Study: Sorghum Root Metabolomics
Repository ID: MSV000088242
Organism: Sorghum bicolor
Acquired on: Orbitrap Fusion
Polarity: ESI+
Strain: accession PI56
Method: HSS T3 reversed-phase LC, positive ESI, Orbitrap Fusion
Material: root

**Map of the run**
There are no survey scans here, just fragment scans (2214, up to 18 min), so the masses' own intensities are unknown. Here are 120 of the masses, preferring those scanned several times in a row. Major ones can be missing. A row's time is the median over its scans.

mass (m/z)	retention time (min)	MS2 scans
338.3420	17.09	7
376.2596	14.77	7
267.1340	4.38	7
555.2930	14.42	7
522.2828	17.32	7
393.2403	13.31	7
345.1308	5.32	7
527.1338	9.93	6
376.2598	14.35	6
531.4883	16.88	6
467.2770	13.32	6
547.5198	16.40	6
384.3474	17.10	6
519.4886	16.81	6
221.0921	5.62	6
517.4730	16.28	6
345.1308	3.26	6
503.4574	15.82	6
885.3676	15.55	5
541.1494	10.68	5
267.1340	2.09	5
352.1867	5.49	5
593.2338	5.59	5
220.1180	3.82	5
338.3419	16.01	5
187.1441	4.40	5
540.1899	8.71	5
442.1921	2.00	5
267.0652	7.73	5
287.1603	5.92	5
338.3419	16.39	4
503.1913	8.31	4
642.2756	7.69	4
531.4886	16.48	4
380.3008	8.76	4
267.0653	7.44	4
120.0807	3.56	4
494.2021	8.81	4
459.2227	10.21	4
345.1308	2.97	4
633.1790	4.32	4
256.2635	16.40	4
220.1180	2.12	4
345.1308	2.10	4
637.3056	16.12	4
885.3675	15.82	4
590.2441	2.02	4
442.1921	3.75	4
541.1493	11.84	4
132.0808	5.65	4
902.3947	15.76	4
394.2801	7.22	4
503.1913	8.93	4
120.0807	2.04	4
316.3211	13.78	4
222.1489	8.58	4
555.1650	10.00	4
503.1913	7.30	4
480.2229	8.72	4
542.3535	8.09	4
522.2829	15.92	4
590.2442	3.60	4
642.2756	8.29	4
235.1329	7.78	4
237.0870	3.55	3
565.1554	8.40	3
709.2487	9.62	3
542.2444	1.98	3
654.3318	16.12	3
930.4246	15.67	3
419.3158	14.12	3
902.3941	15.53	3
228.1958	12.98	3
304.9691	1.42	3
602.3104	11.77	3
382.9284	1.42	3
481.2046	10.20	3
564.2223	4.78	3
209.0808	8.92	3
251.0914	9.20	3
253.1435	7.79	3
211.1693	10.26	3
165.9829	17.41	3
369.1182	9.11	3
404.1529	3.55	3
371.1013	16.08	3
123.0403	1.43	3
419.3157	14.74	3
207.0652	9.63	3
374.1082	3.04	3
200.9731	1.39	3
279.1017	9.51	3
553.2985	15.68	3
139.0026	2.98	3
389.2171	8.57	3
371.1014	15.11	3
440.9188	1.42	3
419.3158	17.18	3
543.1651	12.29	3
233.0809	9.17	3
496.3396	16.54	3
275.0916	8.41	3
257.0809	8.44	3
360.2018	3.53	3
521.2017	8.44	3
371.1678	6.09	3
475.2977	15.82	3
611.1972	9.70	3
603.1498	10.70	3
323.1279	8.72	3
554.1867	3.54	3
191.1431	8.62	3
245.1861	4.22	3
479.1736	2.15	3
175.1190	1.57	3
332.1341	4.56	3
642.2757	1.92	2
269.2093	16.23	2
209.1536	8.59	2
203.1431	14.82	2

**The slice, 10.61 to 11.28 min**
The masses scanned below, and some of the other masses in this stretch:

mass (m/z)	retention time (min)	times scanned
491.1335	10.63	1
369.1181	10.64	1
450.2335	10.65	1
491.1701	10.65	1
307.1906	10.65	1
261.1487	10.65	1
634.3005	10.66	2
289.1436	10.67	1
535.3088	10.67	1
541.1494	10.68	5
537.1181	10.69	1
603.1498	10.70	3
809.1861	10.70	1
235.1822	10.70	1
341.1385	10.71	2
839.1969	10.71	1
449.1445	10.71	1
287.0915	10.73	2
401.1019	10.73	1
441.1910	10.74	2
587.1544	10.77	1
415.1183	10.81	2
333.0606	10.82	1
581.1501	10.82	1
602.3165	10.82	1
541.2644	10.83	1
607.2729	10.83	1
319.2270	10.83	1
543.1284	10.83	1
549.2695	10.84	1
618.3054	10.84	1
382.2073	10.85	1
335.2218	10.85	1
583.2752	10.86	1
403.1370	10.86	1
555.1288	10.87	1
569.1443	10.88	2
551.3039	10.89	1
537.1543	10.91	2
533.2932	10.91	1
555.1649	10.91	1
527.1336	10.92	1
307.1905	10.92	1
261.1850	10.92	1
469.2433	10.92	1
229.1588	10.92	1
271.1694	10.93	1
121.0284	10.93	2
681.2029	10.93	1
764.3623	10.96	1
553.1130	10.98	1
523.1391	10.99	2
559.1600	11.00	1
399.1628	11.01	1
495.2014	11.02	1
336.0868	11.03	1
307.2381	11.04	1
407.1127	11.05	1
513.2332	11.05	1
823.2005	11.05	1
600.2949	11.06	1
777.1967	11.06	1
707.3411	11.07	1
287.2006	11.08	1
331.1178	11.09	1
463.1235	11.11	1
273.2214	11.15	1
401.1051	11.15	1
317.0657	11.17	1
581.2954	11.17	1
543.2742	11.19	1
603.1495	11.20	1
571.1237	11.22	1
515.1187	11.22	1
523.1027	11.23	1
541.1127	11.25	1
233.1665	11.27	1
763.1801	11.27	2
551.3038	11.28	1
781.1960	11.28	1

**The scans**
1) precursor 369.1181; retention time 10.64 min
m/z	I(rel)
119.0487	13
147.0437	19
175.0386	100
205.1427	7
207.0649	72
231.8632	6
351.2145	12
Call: Composition C17H21O9+; not identified further. (p = 1.00). Class: Cinnamic acids and derivatives.
Fragment ions: 119.0487 = C8H7O+; 147.0437 = C9H7O2+; 175.0386 = C10H7O3+; 207.0649 = C11H11O4+

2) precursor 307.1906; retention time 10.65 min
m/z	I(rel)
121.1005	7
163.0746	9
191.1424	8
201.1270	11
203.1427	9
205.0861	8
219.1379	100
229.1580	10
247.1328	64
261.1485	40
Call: Composition C18H27O4+; not identified further. (p = 0.96).
Fragment ions: 121.1005 = C9H13+; 163.0746 = C10H11O2+; 191.1424 = C13H19O+; 201.1270 = C14H17O+; 203.1427 = C14H19O+; 205.0861 = C12H13O3+; 219.1379 = C14H19O2+ (C4H8O2 lost); 229.1580 = C16H21O+ (C2H6O3 lost); 247.1328 = C15H19O3+ (C3H8O lost); 261.1485 = C16H21O3+ (C2H6O lost)

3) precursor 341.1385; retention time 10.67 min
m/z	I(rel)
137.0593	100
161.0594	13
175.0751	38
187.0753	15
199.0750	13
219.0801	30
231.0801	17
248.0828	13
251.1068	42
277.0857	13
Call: Composition C20H21O5+; not identified further. (p = 1.00).
Fragment ions: 137.0593 = C8H9O2+; 161.0594 = C10H9O2+; 175.0751 = C11H11O2+; 187.0753 = C12H11O2+; 199.0750 = C13H11O2+; 219.0801 = C16H11O+; 231.0801 = C17H11O+; 248.0828 = C17H12O2+•; 251.1068 = C17H15O2+ (C3H6O3 lost); 277.0857 = C18H13O3+
Ranked candidates for C20H22O6 [M+H-H2O]+: Dehydrodiconiferyl alcohol, COc1cc(C2Oc3c(OC)cc(C=CCO)cc3C2CO)ccc1O 0.10; COc1cc(C2Oc3cc(C=CCO)cc(OC)c3C2CO)ccc1O 0.03; none of these 0.87

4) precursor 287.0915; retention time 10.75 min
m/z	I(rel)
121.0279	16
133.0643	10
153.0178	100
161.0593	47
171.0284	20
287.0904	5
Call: Level 2: isosakuranetin | C16H14O5 | [M+H]+ | COc1ccc(C2CC(=O)c3c(O)cc(O)cc3O2)cc1.
Fragment ions: 133.0643 = C9H9O+; 153.0178 = C7H5O4+; 161.0593 = C10H9O2+; 171.0284 = C7H7O5+; 287.0904 = C16H15O5+ precursor

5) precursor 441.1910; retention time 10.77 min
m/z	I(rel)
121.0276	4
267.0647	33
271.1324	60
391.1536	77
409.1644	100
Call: Ion C25H29O7+, likely [M+H]+ of C25H28O7; structure open. (p = 0.90).
Fragment ions: 267.0647 = C16H11O4+; 271.1324 = C17H19O3+; 391.1536 = C24H23O5+; 409.1644 = C24H25O6+ (CH4O lost)

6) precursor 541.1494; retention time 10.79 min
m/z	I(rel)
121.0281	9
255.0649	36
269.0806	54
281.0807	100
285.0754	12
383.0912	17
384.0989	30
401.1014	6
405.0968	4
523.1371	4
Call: Tentative composition C31H25O9+. A better scan would help confirm this. (p = 0.74).
Fragment ions: 121.0281 = C7H5O2+; 255.0649 = C15H11O4+; 269.0806 = C16H13O4+; 281.0807 = C17H13O4+; 285.0754 = C16H13O5+; 383.0912 = C24H15O5+; 384.0989 = C24H16O5+•; 401.1014 = C24H17O6+; 405.0968 = C23H17O7+; 523.1371 = C31H23O8+ (H2O lost)

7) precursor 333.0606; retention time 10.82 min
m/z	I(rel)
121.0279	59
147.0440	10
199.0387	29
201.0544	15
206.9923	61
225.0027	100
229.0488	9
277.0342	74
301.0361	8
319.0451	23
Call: Composition C16H13O8+; not identified further. (p = 0.99).
Fragment ions: 121.0279 = C7H5O2+; 147.0440 = C9H7O2+; 199.0387 = C12H7O3+; 201.0544 = C12H9O3+; 225.0027 = C9H5O7+; 229.0488 = C13H9O4+; 277.0342 = C13H9O7+ (C3H4O lost)

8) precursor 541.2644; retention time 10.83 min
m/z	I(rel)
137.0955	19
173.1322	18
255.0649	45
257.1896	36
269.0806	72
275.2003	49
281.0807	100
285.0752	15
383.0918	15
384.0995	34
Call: Tentative composition C27H41O11+. (p = 0.81).
Fragment ions: 137.0955 = C9H13O+; 173.1322 = C13H17+; 255.0649 = C15H11O4+; 257.1896 = C18H25O+; 269.0806 = C16H13O4+; 275.2003 = C18H27O2+; 281.0807 = C17H13O4+; 285.0752 = C16H13O5+

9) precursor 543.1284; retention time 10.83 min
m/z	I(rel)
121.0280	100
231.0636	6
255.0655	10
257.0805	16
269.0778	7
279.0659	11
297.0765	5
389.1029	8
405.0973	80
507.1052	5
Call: Tentative composition C30H23O10+. (p = 0.83).
Fragment ions: 121.0280 = C7H5O2+; 231.0636 = C13H11O4+; 257.0805 = C15H13O4+; 507.1052 = C30H19O8+ (2 H2O lost)

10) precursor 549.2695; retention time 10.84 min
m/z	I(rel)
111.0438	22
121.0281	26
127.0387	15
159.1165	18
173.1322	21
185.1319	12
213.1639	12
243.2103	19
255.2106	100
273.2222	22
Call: Tentative composition C29H41O10+. (p = 0.80).
Fragment ions: 111.0438 = C6H7O2+; 121.0281 = C7H5O2+; 127.0387 = C6H7O3+; 159.1165 = C12H15+; 173.1322 = C13H17+; 185.1319 = C14H17+; 213.1639 = C16H21+; 243.2103 = C18H27+; 255.2106 = C19H27+

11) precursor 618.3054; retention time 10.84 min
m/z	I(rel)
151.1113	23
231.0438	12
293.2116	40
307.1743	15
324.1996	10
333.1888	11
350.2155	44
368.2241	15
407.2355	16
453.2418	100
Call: Ion C28H48N3O10S+, likely [M+H]+ of C28H47N3O10S; structure open. (p = 0.74).
Fragment ions: 151.1113 = C10H15O+; 307.1743 = C14H27O7+; 350.2155 = C16H32NO7+; 368.2241 = C20H34NO3S+; 407.2355 = C22H35N2O3S+; 453.2418 = C19H37N2O10+

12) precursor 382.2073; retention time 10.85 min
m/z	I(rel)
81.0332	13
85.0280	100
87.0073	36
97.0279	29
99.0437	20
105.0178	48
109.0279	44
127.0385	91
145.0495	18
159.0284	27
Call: Ion C16H32NO9+, likely [M+NH4]+ of C16H28O9; structure open. (p = 1.00). Class: Fatty Acyls.
Fragment ions: 81.0332 = C5H5O+; 85.0280 = C4H5O2+; 87.0073 = C3H3O3+; 97.0279 = C5H5O2+; 99.0437 = C5H7O2+; 105.0178 = C3H5O4+; 109.0279 = C6H5O2+; 127.0385 = C6H7O3+; 145.0495 = C6H9O4+; 159.0284 = C6H7O5+

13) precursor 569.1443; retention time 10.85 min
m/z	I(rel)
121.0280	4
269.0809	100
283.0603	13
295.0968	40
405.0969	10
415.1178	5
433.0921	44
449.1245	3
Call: Tentative composition C32H25O10+. (p = 0.62).
Fragment ions: 269.0809 = C16H13O4+

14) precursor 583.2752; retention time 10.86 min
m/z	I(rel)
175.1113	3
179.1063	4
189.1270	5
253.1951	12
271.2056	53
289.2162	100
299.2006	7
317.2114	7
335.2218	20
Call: Ion C29H43O12+, likely [M+H]+ of C29H42O12; structure open. (p = 0.86).
Fragment ions: 189.1270 = C13H17O+; 253.1951 = C19H25+; 271.2056 = C19H27O+; 289.2162 = C19H29O2+; 299.2006 = C20H27O2+

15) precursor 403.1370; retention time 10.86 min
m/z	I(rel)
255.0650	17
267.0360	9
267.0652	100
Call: Elutes with scan 12, and together they fit one molecule, C16H28O9, as [M+NH4]+ there and [M+K]+ here. That would make the ion C16H28KO9+.

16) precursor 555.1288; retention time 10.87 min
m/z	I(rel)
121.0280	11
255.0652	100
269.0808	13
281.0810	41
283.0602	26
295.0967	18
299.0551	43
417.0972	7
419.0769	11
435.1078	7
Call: Tentative composition C31H23O10+. Another ion of the same compound would help confirm this. (p = 0.65).
Fragment ions: 121.0280 = C7H5O2+; 255.0652 = C15H11O4+; 269.0808 = C16H13O4+; 281.0810 = C17H13O4+; 283.0602 = C16H11O5+; 299.0551 = C16H11O6+

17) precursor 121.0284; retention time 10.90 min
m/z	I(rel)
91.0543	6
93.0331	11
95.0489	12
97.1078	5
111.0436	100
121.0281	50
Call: Composition C7H5O2+; not identified further.

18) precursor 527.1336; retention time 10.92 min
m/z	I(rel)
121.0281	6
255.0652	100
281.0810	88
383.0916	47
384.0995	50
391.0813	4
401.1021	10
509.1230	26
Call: Ion C30H23O9+, likely [M+H]+ of C30H22O9; structure open.

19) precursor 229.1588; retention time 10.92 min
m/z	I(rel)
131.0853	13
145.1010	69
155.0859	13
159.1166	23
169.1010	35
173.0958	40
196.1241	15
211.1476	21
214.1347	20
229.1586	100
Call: Composition C16H21O+; not identified further. (p = 1.00).
Fragment ions: 131.0853 = C10H11+ (C6H10O lost); 145.1010 = C11H13+ (C5H8O lost); 155.0859 = C12H11+ (C4H10O lost); 159.1166 = C12H15+ (C4H6O lost); 169.1010 = C13H13+ (C3H8O lost); 173.0958 = C12H13O+ (C4H8 lost); 196.1241 = C15H16+•; 211.1476 = C16H19+ (H2O lost); 214.1347 = C15H18O+•; 229.1586 = C16H21O+ precursor

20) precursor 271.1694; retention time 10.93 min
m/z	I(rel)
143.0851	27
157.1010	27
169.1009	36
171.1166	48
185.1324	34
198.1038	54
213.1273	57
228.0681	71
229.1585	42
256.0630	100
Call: Tentative composition C18H23O2+. (p = 0.50).
Fragment ions: 143.0851 = C11H11+; 157.1010 = C12H13+; 169.1009 = C13H13+; 171.1166 = C13H15+; 185.1324 = C14H17+ (C4H6O2 lost); 198.1038 = C14H14O+•; 213.1273 = C15H17O+ (C3H6O lost); 229.1585 = C16H21O+ (C2H2O lost)

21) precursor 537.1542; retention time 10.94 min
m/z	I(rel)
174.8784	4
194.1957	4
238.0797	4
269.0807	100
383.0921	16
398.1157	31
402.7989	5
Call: Tentative composition C32H25O8+. Another ion of the same compound would help confirm this. (p = 0.82).
Fragment ions: 269.0807 = C16H13O4+

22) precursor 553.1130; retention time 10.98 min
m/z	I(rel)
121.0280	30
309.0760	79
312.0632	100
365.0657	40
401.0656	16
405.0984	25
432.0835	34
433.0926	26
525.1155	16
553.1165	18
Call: Ion C31H21O10+, likely [M+H]+ of C31H20O10; structure open.

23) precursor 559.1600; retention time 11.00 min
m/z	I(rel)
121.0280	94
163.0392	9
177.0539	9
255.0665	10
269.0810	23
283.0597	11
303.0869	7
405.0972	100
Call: Tentative composition C31H27O10+. Another ion of the same compound would help confirm this. (p = 0.56).
Fragment ions: 121.0280 = C7H5O2+; 163.0392 = C9H7O3+; 177.0539 = C10H9O3+; 269.0810 = C16H13O4+; 283.0597 = C16H11O5+

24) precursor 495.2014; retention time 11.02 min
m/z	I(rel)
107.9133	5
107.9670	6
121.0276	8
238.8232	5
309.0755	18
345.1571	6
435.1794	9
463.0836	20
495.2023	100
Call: Precursor loses C2H4O2 to 435.1794. Fragments with one fitting formula: 121.0276 C7H5O2+.

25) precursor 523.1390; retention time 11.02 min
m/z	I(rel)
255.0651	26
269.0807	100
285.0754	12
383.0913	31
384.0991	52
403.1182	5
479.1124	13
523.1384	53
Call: Tentative composition C31H23O8+. (p = 0.62).
Fragment ions: 255.0651 = C15H11O4+; 269.0807 = C16H13O4+; 285.0754 = C16H13O5+; 383.0913 = C24H15O5+; 384.0991 = C24H16O5+•; 479.1124 = C29H19O7+ (C2H4O lost); 523.1384 = C31H23O8+ precursor

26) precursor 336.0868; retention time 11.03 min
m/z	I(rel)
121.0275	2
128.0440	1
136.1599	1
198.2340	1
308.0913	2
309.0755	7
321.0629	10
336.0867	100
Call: Composition C19H14NO5+; not identified further. (p = 1.00).
Fragment ions: 121.0275 = C7H5O2+; 308.0913 = C18H14NO4+ (CO lost); 309.0755 = C18H13O5+ (HCN lost); 321.0629 = C18H11NO5+•; 336.0867 = C19H14NO5+ precursor
Ranked candidates for C19H13NO5 [M+H]+: COc1cc(C)cc2c(=O)[nH]c3c(c12)C(=O)c1cccc(O)c1C3=O 0.13; none of these 0.87

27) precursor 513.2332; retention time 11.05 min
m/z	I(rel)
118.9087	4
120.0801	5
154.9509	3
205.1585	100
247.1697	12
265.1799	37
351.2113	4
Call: Tentative composition C25H37O11+. (p = 0.85).
Fragment ions: 205.1585 = C14H21O+; 265.1799 = C16H25O3+

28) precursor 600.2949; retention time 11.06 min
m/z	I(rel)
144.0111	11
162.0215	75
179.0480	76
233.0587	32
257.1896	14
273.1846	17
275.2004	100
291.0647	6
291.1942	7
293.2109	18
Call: Ion C28H46N3O9S+, likely [M+H]+ of C28H45N3O9S; structure open. (p = 0.77). Class: Carboxylic acids and derivatives.
Fragment ions: 144.0111 = C5H6NO2S+; 162.0215 = C5H8NO3S+; 257.1896 = C18H25O+; 273.1846 = C18H25O2+; 275.2004 = C18H27O2+; 291.0647 = C18H11O4+; 291.1942 = C18H27O3+; 293.2109 = C18H29O3+

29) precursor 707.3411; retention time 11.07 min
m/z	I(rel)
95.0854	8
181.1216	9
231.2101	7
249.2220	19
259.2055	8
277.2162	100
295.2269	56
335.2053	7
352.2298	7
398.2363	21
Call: Fragments with one fitting formula: 95.0854 C7H11+.

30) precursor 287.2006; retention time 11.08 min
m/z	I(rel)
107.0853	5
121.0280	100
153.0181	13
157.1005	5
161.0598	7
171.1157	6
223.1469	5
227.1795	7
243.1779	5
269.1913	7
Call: Composition C19H27O2+; not identified further. (p = 1.00).
Fragment ions: 107.0853 = C8H11+; 121.0280 = C7H5O2+; 157.1005 = C12H13+; 161.0598 = C10H9O2+; 171.1157 = C13H15+; 223.1469 = C17H19+; 227.1795 = C17H23+ (C2H4O2 lost)

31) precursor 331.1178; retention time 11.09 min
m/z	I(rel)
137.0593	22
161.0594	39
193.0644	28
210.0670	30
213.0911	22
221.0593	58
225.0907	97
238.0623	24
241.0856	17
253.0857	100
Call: Ion C18H19O6+, likely [M+H]+ of C18H18O6; structure open. (p = 0.95).
Fragment ions: 137.0593 = C8H9O2+; 161.0594 = C10H9O2+; 193.0644 = C14H9O+; 210.0670 = C14H10O2+•; 213.0911 = C14H13O2+; 221.0593 = C15H9O2+; 225.0907 = C15H13O2+; 238.0623 = C15H10O3+•; 241.0856 = C15H13O3+ (C3H6O3 lost); 253.0857 = C16H13O3+ (C2H6O3 lost)
Ranked candidates for C18H18O6 [M+H]+: Ficusal, COc1cc(C2Oc3c(OC)cc(C=O)cc3C2CO)ccc1O 0.34; COc1cc(O)cc(C2Oc3c(OC)cc(C=O)cc3C2CO)c1 0.05; 3,4-bis(4-hydroxy-3-methoxyphenyl)oxolan-2-one, COc1cc(C2COC(=O)C2c2ccc(O)c(OC)c2)ccc1O 0.05; none of these 0.56

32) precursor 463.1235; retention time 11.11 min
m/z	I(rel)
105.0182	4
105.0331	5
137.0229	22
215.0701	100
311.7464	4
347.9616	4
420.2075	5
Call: Composition C22H23O11+; not identified further. (p = 0.99). Class: Benzene and substituted derivatives.
Fragment ions: 105.0331 = C7H5O+; 137.0229 = C7H5O3+; 215.0701 = C13H11O3+

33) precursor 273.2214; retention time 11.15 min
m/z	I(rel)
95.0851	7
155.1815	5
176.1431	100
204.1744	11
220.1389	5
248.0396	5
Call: Tentative composition C19H29O+. Another ion of the same compound would help confirm this. Much of the strong signal is not assigned to this ion.

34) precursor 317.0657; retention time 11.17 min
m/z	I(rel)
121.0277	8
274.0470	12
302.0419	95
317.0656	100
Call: Composition C16H13O7+; not identified further. (p = 1.00).
Fragment ions: 121.0277 = C7H5O2+; 274.0470 = C14H10O6+•; 302.0419 = C15H10O7+•; 317.0656 = C16H13O7+ precursor

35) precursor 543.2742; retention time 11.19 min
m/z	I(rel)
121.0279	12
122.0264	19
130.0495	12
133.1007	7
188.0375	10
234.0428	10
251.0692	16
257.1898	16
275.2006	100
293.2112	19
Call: Tentative composition C26H43N2O8S+. (p = 0.51).
Fragment ions: 121.0279 = C7H5O2+; 122.0264 = C3H8NO2S+; 130.0495 = C5H8NO3+; 133.1007 = C10H13+; 188.0375 = C7H10NO3S+; 234.0428 = C8H12NO5S+; 257.1898 = C18H25O+; 275.2006 = C18H27O2+; 293.2112 = C18H29O3+

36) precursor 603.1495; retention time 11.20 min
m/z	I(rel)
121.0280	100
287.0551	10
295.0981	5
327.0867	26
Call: Tentative composition C32H27O12+. (p = 0.65).
Fragment ions: 121.0280 = C7H5O2+; 287.0551 = C15H11O6+
Ranked candidates for C32H26O12 [M+H]+: Kelletinin I, O=C(OCC(OC(=O)c1ccc(O)cc1)C(COC(=O)c1ccc(O)cc1)OC(=O)c1ccc(O)cc1)c1ccc(O)cc1 0.41; none of these 0.59

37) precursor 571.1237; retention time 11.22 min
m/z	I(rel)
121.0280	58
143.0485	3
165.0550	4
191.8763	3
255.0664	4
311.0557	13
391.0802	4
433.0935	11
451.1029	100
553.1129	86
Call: Ion C31H23O11+, likely [M+H]+ of C31H22O11; structure open. A better scan would help confirm this. (p = 0.71).
Fragment ions: 121.0280 = C7H5O2+; 391.0802 = C22H15O7+; 553.1129 = C31H21O10+ (H2O lost)

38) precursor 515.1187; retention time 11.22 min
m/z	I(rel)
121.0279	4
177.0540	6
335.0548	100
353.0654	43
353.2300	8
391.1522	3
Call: Tentative composition C25H23O12+. (p = 0.80).
Fragment ions: 177.0540 = C10H9O3+; 335.0548 = C19H11O6+; 353.0654 = C19H13O7+

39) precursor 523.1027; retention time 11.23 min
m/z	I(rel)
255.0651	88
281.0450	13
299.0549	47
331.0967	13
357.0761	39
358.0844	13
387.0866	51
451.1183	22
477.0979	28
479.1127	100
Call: Tentative composition C30H19O9+.

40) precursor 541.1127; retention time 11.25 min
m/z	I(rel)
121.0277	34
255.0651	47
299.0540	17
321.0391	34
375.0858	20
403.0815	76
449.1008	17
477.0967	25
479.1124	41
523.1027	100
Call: Composition C30H21O10+; not identified further. (p = 0.92).
Fragment ions: 121.0277 = C7H5O2+; 255.0651 = C15H11O4+; 299.0540 = C16H11O6+; 375.0858 = C22H15O6+; 449.1008 = C28H17O6+ (C2H4O4 lost); 477.0967 = C29H17O7+ (CH2O2 + H2O lost); 479.1124 = C29H19O7+ (CH2O3 lost)

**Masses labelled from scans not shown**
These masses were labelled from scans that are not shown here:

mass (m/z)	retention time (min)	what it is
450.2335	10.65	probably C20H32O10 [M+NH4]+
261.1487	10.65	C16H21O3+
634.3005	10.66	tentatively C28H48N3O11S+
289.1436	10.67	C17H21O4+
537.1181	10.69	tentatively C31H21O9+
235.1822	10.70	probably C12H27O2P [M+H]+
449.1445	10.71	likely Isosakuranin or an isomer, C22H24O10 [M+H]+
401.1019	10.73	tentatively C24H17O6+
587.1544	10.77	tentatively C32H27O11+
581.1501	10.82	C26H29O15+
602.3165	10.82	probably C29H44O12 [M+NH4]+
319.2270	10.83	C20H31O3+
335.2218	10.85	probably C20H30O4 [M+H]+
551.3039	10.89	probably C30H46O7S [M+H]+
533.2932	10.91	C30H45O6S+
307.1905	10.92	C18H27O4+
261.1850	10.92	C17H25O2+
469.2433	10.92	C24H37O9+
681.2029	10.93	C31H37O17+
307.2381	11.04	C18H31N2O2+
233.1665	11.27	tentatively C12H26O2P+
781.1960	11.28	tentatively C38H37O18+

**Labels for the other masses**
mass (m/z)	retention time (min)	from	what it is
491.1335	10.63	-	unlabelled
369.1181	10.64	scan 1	C17H21O9+
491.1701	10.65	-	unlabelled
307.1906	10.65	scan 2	C18H27O4+
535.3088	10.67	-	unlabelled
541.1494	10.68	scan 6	tentatively C31H25O9+
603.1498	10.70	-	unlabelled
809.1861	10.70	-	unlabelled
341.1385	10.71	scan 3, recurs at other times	C20H21O5+ (perhaps background, or a peak's tail)
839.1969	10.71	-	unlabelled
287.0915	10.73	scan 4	putatively isosakuranetin, C16H14O5 [M+H]+
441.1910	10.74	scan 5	probably C25H28O7 [M+H]+
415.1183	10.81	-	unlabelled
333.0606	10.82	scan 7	C16H13O8+
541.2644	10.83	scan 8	tentatively C27H41O11+
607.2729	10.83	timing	probably [M+Na]+ of the molecule that gives 602.3165 (C29H44O12)
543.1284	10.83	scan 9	tentatively C30H23O10+
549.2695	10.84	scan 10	tentatively C29H41O10+
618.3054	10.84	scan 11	probably C28H47N3O10S [M+H]+
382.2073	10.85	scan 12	probably C16H28O9 [M+NH4]+
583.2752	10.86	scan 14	probably C29H42O12 [M+H]+
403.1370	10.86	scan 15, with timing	probably [M+K]+ of the molecule that gives 382.2073 (C16H28O9)
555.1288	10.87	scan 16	tentatively C31H23O10+
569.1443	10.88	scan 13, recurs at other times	tentatively C32H25O10+ (perhaps background, or a peak's tail)
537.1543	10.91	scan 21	tentatively C32H25O8+
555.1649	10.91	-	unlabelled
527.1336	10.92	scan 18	probably C30H22O9 [M+H]+
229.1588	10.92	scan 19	C16H21O+
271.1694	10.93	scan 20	tentatively C18H23O2+
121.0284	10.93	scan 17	probably C7H5O2+
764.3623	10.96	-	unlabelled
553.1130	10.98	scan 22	probably C31H20O10 [M+H]+
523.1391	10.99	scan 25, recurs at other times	tentatively C31H23O8+ (perhaps background, or a peak's tail)
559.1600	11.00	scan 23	tentatively C31H27O10+
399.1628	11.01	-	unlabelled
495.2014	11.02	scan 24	unlabelled
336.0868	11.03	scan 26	C19H14NO5+
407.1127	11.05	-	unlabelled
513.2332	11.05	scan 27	tentatively C25H37O11+
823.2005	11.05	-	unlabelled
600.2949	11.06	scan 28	probably C28H45N3O9S [M+H]+
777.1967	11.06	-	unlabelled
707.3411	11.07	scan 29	unlabelled
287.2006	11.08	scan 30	C19H27O2+
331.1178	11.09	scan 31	probably C18H18O6 [M+H]+
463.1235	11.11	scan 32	C22H23O11+
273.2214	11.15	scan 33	tentatively C19H29O+ (the spectrum may be mixed)
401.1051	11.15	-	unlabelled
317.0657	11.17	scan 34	C16H13O7+
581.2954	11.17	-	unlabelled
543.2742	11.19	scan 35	tentatively C26H43N2O8S+
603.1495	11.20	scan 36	tentatively C32H27O12+
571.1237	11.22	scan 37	probably C31H22O11 [M+H]+
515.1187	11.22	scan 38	tentatively C25H23O12+
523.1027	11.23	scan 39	tentatively C30H19O9+
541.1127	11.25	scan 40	C30H21O10+
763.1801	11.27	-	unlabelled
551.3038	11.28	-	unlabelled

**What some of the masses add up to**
- At 10.82 min, 2 masses probably come from one molecule, C29H44O12: 602.3165 [M+NH4]+ and 607.2729 [M+Na]+.
- At 10.85 min, 2 masses probably come from one molecule, C16H28O9: 382.2073 [M+NH4]+ and 403.1370 [M+K]+.